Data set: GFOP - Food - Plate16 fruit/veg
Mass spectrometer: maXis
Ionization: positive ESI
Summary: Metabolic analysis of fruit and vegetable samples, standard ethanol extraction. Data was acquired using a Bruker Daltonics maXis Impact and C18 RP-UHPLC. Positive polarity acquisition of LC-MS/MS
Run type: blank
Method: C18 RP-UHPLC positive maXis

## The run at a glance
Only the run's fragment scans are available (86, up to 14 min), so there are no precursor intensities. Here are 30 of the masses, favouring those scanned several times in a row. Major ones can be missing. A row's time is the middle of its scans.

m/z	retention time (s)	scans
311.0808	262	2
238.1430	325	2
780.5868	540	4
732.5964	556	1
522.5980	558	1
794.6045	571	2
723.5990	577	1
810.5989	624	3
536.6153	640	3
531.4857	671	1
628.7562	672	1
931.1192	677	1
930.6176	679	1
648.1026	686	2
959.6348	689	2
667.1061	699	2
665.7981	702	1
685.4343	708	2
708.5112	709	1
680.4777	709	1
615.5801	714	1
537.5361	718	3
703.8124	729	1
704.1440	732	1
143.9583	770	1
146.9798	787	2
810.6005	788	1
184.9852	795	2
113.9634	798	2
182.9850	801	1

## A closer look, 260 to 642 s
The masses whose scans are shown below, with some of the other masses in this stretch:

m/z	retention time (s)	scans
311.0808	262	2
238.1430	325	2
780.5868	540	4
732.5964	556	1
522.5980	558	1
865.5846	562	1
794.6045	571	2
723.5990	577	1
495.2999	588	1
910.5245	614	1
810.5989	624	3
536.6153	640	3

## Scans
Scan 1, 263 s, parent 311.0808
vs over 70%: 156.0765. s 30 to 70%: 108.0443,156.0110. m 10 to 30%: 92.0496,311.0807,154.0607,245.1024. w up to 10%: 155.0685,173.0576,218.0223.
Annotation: [M+H]+ of C12H14N4O4S, probably Sulfadimethoxine, COc1cc(NS(=O)(=O)c2ccc(N)cc2)nc(OC)n1.
Ranked candidates for C12H14N4O4S [M+H]+: Sulfadimethoxine, COc1cc(NS(=O)(=O)c2ccc(N)cc2)nc(OC)n1: 0.79; sulphamoprine, COc1cc(OC)nc(NS(=O)(=O)c2ccc(N)cc2)n1: 0.09; Sulfadoxine, COc1ncnc(NS(=O)(=O)c2ccc(N)cc2)c1OC: 0.05; not listed: 0.07

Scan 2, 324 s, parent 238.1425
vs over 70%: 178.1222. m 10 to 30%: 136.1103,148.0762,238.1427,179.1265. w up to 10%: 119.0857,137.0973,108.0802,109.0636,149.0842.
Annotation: Ion C13H20NO3+, likely [M+H]+ of C13H19NO3; structure open.

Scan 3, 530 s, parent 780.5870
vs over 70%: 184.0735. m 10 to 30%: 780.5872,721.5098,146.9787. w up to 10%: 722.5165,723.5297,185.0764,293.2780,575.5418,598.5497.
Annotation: Ion formula C43H84NNaO7P+; adduct and structure open.

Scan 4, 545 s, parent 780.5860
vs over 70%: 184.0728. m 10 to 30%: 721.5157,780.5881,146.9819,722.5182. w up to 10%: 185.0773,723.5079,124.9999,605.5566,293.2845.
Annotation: Ion formula C43H84NNaO7P+; adduct and structure open. Likely class: Glycerophospholipids.

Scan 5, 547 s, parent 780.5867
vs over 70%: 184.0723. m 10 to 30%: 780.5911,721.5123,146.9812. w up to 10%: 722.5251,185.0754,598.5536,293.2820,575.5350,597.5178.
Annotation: Ion formula C43H84NNaO7P+; adduct and structure open. Likely class: Glycerophospholipids.

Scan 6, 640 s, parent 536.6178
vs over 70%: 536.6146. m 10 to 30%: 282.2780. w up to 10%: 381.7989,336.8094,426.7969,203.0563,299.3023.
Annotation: Reads as inorganic or metal-containing ion.

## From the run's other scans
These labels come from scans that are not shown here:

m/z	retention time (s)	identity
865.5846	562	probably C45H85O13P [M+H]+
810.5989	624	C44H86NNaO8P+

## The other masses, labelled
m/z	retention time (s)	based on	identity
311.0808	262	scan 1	likely Sulfadimethoxine, C12H14N4O4S [M+H]+, often an added standard
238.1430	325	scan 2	probably C13H19NO3 [M+H]+
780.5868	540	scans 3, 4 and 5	C43H84NNaO7P+
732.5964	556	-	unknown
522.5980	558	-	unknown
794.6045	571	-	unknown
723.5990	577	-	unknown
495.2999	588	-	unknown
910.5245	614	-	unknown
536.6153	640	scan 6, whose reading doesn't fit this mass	unknown